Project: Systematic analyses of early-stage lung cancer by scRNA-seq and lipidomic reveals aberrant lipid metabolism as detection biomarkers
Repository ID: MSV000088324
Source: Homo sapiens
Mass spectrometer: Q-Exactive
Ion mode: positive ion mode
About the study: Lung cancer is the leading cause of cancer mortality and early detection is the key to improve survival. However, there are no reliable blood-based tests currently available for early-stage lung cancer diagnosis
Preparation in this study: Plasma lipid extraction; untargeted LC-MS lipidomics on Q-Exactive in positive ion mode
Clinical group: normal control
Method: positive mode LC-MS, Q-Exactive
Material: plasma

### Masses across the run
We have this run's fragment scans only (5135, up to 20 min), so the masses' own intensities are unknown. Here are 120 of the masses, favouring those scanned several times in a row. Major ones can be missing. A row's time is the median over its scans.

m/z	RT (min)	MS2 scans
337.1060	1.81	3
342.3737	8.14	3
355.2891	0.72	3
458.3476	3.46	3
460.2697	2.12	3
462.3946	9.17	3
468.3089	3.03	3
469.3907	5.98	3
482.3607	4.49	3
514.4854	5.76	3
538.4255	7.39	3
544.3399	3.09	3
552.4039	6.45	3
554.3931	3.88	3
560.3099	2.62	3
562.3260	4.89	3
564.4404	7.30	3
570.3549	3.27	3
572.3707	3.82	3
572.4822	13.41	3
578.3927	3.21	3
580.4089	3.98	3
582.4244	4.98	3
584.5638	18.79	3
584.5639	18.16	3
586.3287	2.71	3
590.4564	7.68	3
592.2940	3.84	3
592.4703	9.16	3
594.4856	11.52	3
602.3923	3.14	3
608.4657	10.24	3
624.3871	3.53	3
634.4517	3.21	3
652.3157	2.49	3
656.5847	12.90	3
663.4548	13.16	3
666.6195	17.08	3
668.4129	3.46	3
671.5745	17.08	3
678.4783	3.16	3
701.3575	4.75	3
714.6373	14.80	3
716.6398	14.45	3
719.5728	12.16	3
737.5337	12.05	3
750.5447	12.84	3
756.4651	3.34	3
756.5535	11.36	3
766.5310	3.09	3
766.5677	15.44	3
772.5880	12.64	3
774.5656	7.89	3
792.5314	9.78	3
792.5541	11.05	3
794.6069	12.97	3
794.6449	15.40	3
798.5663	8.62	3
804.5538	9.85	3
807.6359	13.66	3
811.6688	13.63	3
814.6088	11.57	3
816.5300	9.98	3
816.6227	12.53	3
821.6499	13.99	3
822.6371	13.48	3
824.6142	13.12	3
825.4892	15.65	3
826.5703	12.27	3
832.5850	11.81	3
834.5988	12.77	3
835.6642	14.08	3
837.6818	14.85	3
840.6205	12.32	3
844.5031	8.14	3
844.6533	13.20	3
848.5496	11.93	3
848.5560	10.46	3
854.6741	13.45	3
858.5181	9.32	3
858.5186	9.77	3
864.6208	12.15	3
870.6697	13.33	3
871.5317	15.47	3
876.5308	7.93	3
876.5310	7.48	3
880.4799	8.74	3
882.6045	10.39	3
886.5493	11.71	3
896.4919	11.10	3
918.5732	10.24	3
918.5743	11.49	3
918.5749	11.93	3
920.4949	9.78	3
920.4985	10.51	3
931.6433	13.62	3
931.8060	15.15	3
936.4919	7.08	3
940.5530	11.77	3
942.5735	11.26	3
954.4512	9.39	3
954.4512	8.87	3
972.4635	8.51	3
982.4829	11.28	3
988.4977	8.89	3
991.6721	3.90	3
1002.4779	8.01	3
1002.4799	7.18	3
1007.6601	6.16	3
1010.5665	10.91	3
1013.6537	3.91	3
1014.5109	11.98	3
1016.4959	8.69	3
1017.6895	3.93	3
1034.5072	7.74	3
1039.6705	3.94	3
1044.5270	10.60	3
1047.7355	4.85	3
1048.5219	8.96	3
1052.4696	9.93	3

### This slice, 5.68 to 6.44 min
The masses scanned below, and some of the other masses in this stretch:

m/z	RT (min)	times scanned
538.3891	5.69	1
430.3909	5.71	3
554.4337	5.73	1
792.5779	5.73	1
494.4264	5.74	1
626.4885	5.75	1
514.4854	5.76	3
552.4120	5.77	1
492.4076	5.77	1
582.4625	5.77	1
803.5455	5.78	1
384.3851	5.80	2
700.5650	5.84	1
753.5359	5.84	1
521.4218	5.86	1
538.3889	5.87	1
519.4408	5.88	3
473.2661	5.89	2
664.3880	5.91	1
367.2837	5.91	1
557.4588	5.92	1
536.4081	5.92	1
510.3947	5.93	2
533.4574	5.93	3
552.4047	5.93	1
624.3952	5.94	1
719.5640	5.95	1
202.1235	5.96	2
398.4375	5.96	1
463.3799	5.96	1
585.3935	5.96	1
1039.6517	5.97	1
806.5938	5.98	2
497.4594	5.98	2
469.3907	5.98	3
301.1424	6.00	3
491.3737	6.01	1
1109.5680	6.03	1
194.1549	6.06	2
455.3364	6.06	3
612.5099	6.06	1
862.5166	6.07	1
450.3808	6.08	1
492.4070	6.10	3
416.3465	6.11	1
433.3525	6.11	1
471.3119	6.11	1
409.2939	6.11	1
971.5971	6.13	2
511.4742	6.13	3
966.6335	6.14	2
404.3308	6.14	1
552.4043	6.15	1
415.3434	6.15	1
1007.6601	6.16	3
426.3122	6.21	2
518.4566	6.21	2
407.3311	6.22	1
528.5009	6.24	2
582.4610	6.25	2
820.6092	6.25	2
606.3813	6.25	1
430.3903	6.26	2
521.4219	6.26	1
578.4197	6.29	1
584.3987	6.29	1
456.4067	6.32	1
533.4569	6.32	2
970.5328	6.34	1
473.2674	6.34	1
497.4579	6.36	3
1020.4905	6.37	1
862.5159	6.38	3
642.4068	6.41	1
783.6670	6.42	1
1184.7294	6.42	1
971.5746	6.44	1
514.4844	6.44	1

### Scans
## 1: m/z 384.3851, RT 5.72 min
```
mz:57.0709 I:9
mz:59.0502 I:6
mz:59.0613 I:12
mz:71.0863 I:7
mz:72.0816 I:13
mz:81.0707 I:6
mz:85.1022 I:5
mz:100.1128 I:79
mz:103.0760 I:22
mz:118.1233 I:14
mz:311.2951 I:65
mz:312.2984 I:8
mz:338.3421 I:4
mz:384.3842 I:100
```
[M+H]+ of C24H49NO2; a weak lead is Diethylaminoethyl stearate, CCCCCCCCCCCCCCCCCC(=O)OCCN(CC)CC or something close to it. Confidence 0.59.
Peak formulas, by exact mass: 384.3842 = C24H50NO2+ (precursor); 338.3421 = C22H44NO+; 311.2951 = C20H39O2+; 118.1233 = C6H16NO+; 103.0760 = C5H11O2+; 100.1128 = C6H14N+; 85.1022 = C6H13+; 81.0707 = C6H9+; 72.0816 = C4H10N+; 71.0863 = C5H11+; 59.0502 = C3H7O+; 57.0709 = C4H9+

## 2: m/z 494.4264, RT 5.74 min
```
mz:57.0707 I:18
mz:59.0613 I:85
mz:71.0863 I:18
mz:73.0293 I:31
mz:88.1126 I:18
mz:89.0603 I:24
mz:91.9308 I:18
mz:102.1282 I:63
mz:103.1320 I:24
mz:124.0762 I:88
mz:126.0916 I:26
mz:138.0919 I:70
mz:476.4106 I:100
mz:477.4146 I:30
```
Low-mass fragments fit 102.1282 C6H16N+, 89.0603 C4H9O2+, 88.1126 C5H14N+, 73.0293 C3H5O2+, 71.0863 C5H11+, 59.0613 C2H7N2+, 57.0707 C4H9+. Often a marker: 89.0603 (polyethylene glycol unit); isomers are possible.

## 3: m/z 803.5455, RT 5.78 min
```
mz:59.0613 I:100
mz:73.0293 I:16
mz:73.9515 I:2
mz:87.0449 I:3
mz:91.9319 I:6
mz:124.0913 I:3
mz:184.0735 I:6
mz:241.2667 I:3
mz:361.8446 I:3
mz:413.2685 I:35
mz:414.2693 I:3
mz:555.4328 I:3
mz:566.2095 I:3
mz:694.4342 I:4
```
Ion formula C48H76NaO8+; adduct and structure open. Much of the strong signal is not assigned to this ion.

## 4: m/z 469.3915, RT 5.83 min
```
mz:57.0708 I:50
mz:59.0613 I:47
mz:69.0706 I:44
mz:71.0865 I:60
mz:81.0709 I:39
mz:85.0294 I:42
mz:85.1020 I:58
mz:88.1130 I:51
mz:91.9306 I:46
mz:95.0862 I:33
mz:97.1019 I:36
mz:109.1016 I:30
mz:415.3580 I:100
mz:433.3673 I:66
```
Ion formula probably C28H53O5+. This scan alone may not settle the call. Confidence 0.59.
Peak formulas, by exact mass: 433.3673 = C28H49O3+; 415.3580 = C28H47O2+; 109.1016 = C8H13+; 97.1019 = C7H13+; 95.0862 = C7H11+; 85.1020 = C6H13+; 85.0294 = C4H5O2+; 81.0709 = C6H9+; 71.0865 = C5H11+; 69.0706 = C5H9+; 57.0708 = C4H9+

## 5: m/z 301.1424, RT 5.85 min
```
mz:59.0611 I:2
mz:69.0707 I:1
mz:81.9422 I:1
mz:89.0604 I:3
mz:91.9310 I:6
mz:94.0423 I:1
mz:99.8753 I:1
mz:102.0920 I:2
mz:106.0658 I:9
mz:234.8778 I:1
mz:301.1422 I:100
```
Low-mass fragments fit 106.0658 C7H8N+, 89.0604 C4H9O2+, 69.0707 C5H9+, 59.0611 C2H7N2+. Often a marker: 89.0604 (polyethylene glycol unit); isomers are possible.

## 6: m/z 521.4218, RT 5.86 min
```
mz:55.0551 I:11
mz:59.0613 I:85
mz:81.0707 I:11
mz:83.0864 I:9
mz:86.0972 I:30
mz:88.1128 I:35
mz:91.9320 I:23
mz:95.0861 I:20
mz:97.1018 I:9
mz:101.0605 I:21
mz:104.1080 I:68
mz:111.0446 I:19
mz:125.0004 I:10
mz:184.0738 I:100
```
Low-mass fragments fit 104.1080 C5H14NO+, 97.1018 C7H13+, 95.0861 C7H11+, 88.1128 C5H14N+, 86.0972 C5H12N+, 83.0864 C6H11+, 81.0707 C6H9+, 59.0613 C2H7N2+, 55.0551 C4H7+. Often a marker: 104.1080 (choline); isomers are possible.

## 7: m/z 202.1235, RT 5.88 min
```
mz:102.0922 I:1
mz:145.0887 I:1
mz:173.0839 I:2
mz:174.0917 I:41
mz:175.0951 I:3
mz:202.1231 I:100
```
Tentatively 6-ethoxy-2,4-dimethylquinoline, CCOc1ccc2nc(C)cc(C)c2c1 (C13H15NO, [M+H]+). Confidence 0.67. Class: Quinolines and derivatives.
Peak formulas, by exact mass: 202.1231 = C13H16NO+ (precursor); 174.0917 = C11H12NO+
Candidates for C13H15NO [M+H]+, with the chance of each: 6-ethoxy-2,4-dimethylquinoline, CCOc1ccc2nc(C)cc(C)c2c1: 67%; not listed: 33%

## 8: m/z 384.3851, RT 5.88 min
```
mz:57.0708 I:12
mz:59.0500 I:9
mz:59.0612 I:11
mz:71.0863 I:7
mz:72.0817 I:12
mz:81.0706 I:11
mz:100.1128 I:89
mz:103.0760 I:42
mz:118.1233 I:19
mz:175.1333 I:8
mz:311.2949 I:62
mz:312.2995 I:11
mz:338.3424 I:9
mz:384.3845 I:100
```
[M+H]+ of C24H49NO2; a weak lead is Diethylaminoethyl stearate, CCCCCCCCCCCCCCCCCC(=O)OCCN(CC)CC or something close to it. Confidence 0.59. Class: Fatty Acyls.
Peak formulas, by exact mass: 384.3845 = C24H50NO2+ (precursor); 338.3424 = C22H44NO+; 311.2949 = C20H39O2+; 118.1233 = C6H16NO+; 103.0760 = C5H11O2+; 100.1128 = C6H14N+; 81.0706 = C6H9+; 72.0817 = C4H10N+; 71.0863 = C5H11+; 59.0500 = C3H7O+; 57.0708 = C4H9+

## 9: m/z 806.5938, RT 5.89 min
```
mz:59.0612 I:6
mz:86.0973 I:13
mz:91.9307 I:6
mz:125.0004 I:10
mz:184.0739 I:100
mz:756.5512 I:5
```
A weak lead: PC 35:1;O2, C43H84NO10P, [M+H]+. Confidence 0.57.
Peak formulas, by exact mass: 125.0004 = C2H6O4P+; 86.0973 = C5H12N+

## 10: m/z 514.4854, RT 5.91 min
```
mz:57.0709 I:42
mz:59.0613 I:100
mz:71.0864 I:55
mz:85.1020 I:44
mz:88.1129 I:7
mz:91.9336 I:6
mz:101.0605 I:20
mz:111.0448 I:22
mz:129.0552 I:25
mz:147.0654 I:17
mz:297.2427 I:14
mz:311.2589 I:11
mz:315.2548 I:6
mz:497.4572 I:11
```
Ion C31H64NO4+, likely [M+NH4]+ of C31H60O4; structure open. Confidence 0.97. Class: Fatty Acyls.
Peak formulas, by exact mass: 497.4572 = C31H61O4+; 315.2548 = C18H35O4+; 147.0654 = C6H11O4+; 129.0552 = C6H9O3+; 111.0448 = C6H7O2+; 101.0605 = C5H9O2+; 85.1020 = C6H13+; 71.0864 = C5H11+; 57.0709 = C4H9+
Candidates for C31H60O4 [M+NH4]+, with the chance of each: 1-O-dodecyl 6-O-tridecyl hexanedioate, CCCCCCCCCCCCCOC(=O)CCCCC(=O)OCCCCCCCCCCCC: 11%; CC(C)CCCCCCCCCCOC(=O)CCCCC(=O)OCCCCCCCCCC(C)C (in silico): 4%; not listed: 85%

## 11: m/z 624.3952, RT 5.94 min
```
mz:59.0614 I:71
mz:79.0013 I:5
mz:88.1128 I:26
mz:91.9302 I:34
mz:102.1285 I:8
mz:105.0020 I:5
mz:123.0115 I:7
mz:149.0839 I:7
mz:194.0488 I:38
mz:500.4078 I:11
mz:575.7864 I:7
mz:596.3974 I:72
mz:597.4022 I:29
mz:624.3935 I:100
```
Low-mass fragments fit 102.1285 C6H16N+, 88.1128 C5H14N+, 59.0614 C2H7N2+.

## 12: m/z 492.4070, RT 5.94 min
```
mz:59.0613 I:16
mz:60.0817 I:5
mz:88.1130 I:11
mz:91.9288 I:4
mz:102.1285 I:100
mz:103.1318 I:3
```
Ion formula probably C30H54NO4+. Confidence 0.65.
Peak formulas, by exact mass: 102.1285 = C6H16N+; 88.1130 = C5H14N+; 60.0817 = C3H10N+

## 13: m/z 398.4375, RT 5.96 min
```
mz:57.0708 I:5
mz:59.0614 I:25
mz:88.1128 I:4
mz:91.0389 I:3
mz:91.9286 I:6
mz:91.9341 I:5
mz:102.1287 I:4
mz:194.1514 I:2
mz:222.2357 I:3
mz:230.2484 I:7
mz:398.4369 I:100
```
Low-mass fragments fit 102.1287 C6H16N+, 91.0389 C3H7O3+, 88.1128 C5H14N+, 59.0614 C2H7N2+, 57.0708 C4H9+.

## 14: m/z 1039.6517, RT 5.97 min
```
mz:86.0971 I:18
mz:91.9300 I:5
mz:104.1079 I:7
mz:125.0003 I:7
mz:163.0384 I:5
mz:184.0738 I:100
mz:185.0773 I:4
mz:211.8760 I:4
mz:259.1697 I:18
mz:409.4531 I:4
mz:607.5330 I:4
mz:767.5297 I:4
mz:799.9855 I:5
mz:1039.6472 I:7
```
Low-mass fragments fit 104.1079 C5H14NO+, 86.0971 C5H12N+.

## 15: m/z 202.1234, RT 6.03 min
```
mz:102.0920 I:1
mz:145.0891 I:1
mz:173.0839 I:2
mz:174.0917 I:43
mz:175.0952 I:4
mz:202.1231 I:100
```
Tentatively 6-ethoxy-2,4-dimethylquinoline, CCOc1ccc2nc(C)cc(C)c2c1 (C13H15NO, [M+H]+). Confidence 0.67. Class: Quinolines and derivatives.
Peak formulas, by exact mass: 202.1231 = C13H16NO+ (precursor); 174.0917 = C11H12NO+
Candidates for C13H15NO [M+H]+, with the chance of each: 6-ethoxy-2,4-dimethylquinoline, CCOc1ccc2nc(C)cc(C)c2c1: 67%; not listed: 33%

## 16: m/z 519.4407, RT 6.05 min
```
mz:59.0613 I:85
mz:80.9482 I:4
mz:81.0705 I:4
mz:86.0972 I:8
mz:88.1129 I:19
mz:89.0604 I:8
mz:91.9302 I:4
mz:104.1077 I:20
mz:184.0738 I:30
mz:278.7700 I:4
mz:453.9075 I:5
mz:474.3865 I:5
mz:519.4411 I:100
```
Low-mass fragments fit 104.1077 C5H14NO+, 89.0604 C4H9O2+, 88.1129 C5H14N+, 86.0972 C5H12N+, 59.0613 C2H7N2+. Often a marker: 104.1077 (choline); isomers are possible.

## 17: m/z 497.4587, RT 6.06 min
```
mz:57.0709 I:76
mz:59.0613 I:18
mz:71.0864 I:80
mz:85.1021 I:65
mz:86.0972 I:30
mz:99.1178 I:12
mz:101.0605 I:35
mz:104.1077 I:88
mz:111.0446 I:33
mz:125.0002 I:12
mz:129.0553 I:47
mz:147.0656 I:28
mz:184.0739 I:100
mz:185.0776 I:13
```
Low-mass fragments fit 104.1077 C5H14NO+, 99.1178 C7H15+, 86.0972 C5H12N+, 85.1021 C6H13+, 71.0864 C5H11+, 59.0613 C2H7N2+, 57.0709 C4H9+. Often a marker: 104.1077 (choline); isomers are possible.

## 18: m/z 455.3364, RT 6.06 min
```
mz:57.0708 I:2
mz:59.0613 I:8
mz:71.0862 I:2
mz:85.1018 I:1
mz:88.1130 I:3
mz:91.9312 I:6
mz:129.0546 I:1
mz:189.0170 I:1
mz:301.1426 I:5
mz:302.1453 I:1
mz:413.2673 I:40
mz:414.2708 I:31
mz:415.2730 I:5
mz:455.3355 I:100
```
Ion formula probably C24H48NaO6+. This ion alone may not settle the call.

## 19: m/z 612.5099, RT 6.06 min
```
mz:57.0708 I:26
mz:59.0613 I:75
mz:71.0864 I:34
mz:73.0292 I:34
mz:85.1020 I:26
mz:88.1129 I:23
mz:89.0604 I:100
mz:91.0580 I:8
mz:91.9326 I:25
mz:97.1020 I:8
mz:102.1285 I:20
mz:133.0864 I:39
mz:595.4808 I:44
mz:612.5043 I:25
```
Ion formula C32H70NO9+; adduct and structure open. Confidence 0.99. Class: Organooxygen compounds.
Peak formulas, by exact mass: 612.5043 = C32H70NO9+ (precursor); 595.4808 = C32H67O9+; 97.1020 = C7H13+; 85.1020 = C6H13+; 73.0292 = C3H5O2+; 71.0864 = C5H11+; 57.0708 = C4H9+

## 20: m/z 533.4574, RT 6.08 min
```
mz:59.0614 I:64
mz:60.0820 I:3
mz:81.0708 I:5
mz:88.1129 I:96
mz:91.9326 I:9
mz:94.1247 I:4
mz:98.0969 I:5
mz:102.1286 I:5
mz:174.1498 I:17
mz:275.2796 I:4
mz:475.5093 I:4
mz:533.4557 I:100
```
Ion formula C32H62NaO4+; adduct and structure open. This ion alone may not settle the call. Much of the strong signal is not assigned to this ion.

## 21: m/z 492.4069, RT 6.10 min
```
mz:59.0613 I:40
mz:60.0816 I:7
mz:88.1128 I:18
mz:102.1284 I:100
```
Ion formula probably C30H54NO4+. Confidence 0.65.
Peak formulas, by exact mass: 102.1284 = C6H16N+; 88.1128 = C5H14N+; 60.0816 = C3H10N+

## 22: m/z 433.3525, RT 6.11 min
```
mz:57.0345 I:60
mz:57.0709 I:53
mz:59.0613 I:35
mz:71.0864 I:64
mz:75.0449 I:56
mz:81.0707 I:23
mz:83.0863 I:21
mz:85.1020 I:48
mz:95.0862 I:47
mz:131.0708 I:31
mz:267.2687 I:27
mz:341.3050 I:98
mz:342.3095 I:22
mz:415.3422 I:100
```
[M+H]+ of C24H48O6; a weak lead is 3-(2,3-Dihydroxypropoxy)-2-hydroxypropyl stearate, CCCCCCCCCCCCCCCCCC(=O)OCC(O)COCC(O)CO or something close to it. Confidence 0.58. Class: Glycerolipids.
Peak formulas, by exact mass: 415.3422 = C24H47O5+; 341.3050 = C21H41O3+; 267.2687 = C18H35O+; 131.0708 = C6H11O3+; 95.0862 = C7H11+; 85.1020 = C6H13+; 83.0863 = C6H11+; 81.0707 = C6H9+; 75.0449 = C3H7O2+; 71.0864 = C5H11+; 57.0709 = C4H9+; 57.0345 = C3H5O+

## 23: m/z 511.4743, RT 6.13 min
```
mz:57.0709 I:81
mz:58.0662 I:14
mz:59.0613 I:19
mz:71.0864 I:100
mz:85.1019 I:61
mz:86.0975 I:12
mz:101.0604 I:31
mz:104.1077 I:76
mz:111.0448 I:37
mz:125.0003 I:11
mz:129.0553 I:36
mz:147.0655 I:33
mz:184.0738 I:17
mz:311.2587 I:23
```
Low-mass fragments fit 104.1077 C5H14NO+, 86.0975 C5H12N+, 85.1019 C6H13+, 71.0864 C5H11+, 59.0613 C2H7N2+, 58.0662 C3H8N+, 57.0709 C4H9+. Often a marker: 104.1077 (choline); isomers are possible.

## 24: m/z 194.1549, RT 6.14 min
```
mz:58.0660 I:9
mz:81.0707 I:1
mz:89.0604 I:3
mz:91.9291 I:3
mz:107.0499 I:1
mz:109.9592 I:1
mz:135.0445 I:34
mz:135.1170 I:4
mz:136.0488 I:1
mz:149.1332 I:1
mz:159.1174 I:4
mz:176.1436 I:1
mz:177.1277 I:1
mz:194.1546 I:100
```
Ion C12H20NO+, likely [M+H]+ of C12H19NO; structure open.

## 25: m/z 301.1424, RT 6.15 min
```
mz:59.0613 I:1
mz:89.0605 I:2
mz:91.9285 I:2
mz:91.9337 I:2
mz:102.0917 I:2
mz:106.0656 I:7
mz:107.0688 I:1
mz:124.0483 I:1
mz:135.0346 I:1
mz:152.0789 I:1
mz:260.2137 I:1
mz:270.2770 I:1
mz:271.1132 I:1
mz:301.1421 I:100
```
Low-mass fragments fit 106.0656 C7H8N+, 89.0605 C4H9O2+, 59.0613 C2H7N2+. Often a marker: 89.0605 (polyethylene glycol unit); isomers are possible.

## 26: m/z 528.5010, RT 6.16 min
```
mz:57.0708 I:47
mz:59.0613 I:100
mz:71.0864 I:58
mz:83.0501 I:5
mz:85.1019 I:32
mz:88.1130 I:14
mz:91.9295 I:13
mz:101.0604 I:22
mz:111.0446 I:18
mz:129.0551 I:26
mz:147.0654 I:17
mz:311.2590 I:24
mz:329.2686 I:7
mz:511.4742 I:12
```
Ion C32H66NO4+, likely [M+NH4]+ of C32H62O4; structure open. Confidence 0.91. Class: Fatty Acyls.
Peak formulas, by exact mass: 511.4742 = C32H63O4+; 329.2686 = C19H37O4+; 147.0654 = C6H11O4+; 129.0551 = C6H9O3+; 111.0446 = C6H7O2+; 101.0604 = C5H9O2+; 85.1019 = C6H13+; 83.0501 = C5H7O+; 71.0864 = C5H11+; 57.0708 = C4H9+
Candidates for C32H62O4 [M+NH4]+, with the chance of each: bis(11-methyldodecyl) hexanedioate, CC(C)CCCCCCCCCCOC(=O)CCCCC(=O)OCCCCCCCCCCC(C)C: 16%; ditridecyl hexanedioate, CCCCCCCCCCCCCOC(=O)CCCCC(=O)OCCCCCCCCCCCCC: 12%; not listed: 72%

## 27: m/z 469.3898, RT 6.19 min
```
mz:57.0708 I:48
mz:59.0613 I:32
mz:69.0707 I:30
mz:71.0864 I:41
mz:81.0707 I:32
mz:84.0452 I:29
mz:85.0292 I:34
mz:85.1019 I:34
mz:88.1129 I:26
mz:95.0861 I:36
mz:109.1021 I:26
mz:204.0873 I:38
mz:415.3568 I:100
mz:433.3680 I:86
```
Ion formula probably C28H53O5+. This scan alone may not settle the call. Confidence 0.59.
Peak formulas, by exact mass: 433.3680 = C28H49O3+; 415.3568 = C28H47O2+; 109.1021 = C8H13+; 95.0861 = C7H11+; 85.1019 = C6H13+; 85.0292 = C4H5O2+; 81.0707 = C6H9+; 71.0864 = C5H11+; 69.0707 = C5H9+; 57.0708 = C4H9+

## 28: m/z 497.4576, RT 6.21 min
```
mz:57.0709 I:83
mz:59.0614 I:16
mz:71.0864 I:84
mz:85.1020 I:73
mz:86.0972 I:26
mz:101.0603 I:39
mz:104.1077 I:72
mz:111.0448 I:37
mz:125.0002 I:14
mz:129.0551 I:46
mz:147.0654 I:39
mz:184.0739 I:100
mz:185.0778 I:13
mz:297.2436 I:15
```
Low-mass fragments fit 104.1077 C5H14NO+, 86.0972 C5H12N+, 85.1020 C6H13+, 71.0864 C5H11+, 59.0614 C2H7N2+, 57.0709 C4H9+. Often a marker: 104.1077 (choline); isomers are possible.

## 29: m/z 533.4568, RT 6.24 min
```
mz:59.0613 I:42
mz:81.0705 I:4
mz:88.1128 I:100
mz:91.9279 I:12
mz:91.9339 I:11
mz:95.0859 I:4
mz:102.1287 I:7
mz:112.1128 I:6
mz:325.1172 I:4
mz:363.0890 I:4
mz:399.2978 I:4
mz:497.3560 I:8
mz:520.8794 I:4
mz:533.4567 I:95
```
Ion formula probably C32H62NaO4+. This ion alone may not settle the call. Much of the strong signal is not assigned to this ion.

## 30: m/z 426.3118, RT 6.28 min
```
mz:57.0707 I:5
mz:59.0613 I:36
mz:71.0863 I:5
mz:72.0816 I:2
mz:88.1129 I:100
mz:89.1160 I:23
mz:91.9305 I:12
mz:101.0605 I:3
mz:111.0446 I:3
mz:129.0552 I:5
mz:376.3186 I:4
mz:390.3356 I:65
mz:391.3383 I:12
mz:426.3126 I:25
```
Mass differences fit HCl to 390.3356. Low-mass fragments fit 88.1129 C5H14N+, 71.0863 C5H11+, 59.0613 C2H7N2+.

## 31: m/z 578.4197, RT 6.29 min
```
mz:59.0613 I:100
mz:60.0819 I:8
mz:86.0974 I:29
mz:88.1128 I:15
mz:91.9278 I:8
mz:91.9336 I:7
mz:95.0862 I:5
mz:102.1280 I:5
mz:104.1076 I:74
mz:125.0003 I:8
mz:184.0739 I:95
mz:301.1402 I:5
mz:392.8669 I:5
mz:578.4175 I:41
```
Level 3: LPC 22:1 | C30H60NO7P | [M+H]+. The chain is known only by its carbons and double bonds.
Peak formulas, by exact mass: 578.4175 = C30H61NO7P+ (precursor); 125.0003 = C2H6O4P+; 104.1076 = C5H14NO+; 102.1280 = C6H16N+; 95.0862 = C7H11+; 88.1128 = C5H14N+; 86.0974 = C5H12N+; 60.0819 = C3H10N+

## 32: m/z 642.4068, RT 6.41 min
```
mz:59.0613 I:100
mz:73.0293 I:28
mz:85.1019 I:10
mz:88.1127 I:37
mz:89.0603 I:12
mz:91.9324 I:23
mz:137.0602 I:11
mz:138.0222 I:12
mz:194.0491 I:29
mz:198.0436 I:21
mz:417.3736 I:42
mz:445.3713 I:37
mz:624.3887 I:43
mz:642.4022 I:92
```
Low-mass fragments fit 89.0603 C4H9O2+, 88.1127 C5H14N+, 85.1019 C6H13+, 73.0293 C3H5O2+, 59.0613 C2H7N2+.

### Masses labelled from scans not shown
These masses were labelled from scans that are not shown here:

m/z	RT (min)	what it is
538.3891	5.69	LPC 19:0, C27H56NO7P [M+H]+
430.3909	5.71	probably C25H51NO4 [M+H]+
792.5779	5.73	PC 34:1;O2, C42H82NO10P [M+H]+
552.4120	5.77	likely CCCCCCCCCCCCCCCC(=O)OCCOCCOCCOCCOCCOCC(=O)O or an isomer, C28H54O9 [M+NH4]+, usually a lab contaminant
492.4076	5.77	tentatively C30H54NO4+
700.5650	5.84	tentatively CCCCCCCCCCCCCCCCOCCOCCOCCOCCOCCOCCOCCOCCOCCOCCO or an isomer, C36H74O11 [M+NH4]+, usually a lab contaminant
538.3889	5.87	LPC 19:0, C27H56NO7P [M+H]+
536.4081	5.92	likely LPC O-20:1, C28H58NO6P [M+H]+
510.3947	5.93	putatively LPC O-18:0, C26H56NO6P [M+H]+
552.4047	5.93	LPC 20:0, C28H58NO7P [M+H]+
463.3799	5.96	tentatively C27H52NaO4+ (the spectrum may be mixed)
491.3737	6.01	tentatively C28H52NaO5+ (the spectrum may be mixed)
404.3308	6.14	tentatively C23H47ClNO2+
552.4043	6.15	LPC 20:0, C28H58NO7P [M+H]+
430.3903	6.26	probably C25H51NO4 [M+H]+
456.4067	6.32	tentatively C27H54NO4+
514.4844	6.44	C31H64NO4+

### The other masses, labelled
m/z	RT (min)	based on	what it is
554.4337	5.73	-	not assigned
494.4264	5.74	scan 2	not assigned
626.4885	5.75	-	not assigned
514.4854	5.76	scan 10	probably C31H60O4 [M+NH4]+
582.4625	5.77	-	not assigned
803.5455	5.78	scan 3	probably C48H76NaO8+ (the spectrum may be mixed)
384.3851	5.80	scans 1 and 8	tentatively Diethylaminoethyl stearate or an isomer, C24H49NO2 [M+H]+, usually a lab contaminant
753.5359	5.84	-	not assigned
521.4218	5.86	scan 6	not assigned
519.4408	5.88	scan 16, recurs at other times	not assigned (perhaps background, or a peak's tail)
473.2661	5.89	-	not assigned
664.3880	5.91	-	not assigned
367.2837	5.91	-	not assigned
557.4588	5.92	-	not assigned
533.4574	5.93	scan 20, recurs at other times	probably C32H62NaO4+ (the spectrum may be mixed) (perhaps background, or a peak's tail)
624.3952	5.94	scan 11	not assigned
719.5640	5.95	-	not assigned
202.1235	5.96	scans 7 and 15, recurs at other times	tentatively 6-ethoxy-2,4-dimethylquinoline, C13H15NO [M+H]+ (perhaps background, or a peak's tail)
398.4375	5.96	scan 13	not assigned
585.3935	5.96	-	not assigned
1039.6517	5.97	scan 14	not assigned
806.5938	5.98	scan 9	tentatively PC 35:1;O2, C43H84NO10P [M+H]+
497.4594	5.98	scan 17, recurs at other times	not assigned (perhaps background, or a peak's tail)
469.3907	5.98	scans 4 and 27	tentatively C28H53O5+
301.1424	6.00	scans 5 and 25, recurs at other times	not assigned (perhaps background, or a peak's tail)
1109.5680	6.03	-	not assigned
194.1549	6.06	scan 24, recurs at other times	probably C12H19NO [M+H]+ (perhaps background, or a peak's tail)
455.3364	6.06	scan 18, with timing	probably [M+Na]+ of the molecule that gives 433.3525 (C24H48O6), usually a lab contaminant
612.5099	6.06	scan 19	C32H70NO9+
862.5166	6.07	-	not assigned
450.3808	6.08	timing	probably [M+NH4]+ of the molecule that gives 433.3525 (C24H48O6), usually a lab contaminant
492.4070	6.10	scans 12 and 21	tentatively C30H54NO4+
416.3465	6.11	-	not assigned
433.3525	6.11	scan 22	tentatively 3-(2,3-Dihydroxypropoxy)-2-hydroxypropyl stearate or an isomer, C24H48O6 [M+H]+, usually a lab contaminant
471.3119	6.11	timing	probably [M+K]+ of the molecule that gives 433.3525 (C24H48O6), usually a lab contaminant
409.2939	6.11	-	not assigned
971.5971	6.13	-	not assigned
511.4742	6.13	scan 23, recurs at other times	not assigned (perhaps background, or a peak's tail)
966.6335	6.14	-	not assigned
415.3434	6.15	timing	probably [M+H-H2O]+ of the molecule that gives 433.3525 (C24H48O6), usually a lab contaminant
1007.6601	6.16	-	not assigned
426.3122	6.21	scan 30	not assigned
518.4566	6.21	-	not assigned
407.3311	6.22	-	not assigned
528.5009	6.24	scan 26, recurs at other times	probably C32H62O4 [M+NH4]+ (perhaps background, or a peak's tail)
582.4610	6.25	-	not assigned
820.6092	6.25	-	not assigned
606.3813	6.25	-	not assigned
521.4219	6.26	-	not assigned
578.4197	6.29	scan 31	LPC 22:1, C30H60NO7P [M+H]+
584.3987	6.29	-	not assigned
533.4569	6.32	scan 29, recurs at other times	tentatively C32H62NaO4+ (the spectrum may be mixed) (perhaps background, or a peak's tail)
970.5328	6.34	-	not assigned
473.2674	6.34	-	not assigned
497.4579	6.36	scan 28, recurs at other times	not assigned (perhaps background, or a peak's tail)
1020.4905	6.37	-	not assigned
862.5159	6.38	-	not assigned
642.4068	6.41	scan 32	not assigned
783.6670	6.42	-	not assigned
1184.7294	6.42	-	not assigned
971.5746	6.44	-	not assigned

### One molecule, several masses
- At 6.11 min, 5 masses probably come from one molecule, tentatively 3-(2,3-Dihydroxypropoxy)-2-hydroxypropyl stearate or an isomer (C24H48O6), usually a lab contaminant: 433.3525 [M+H]+, 455.3364 [M+Na]+, 450.3808 [M+NH4]+, 471.3119 [M+K]+ and 415.3434 [M+H-H2O]+.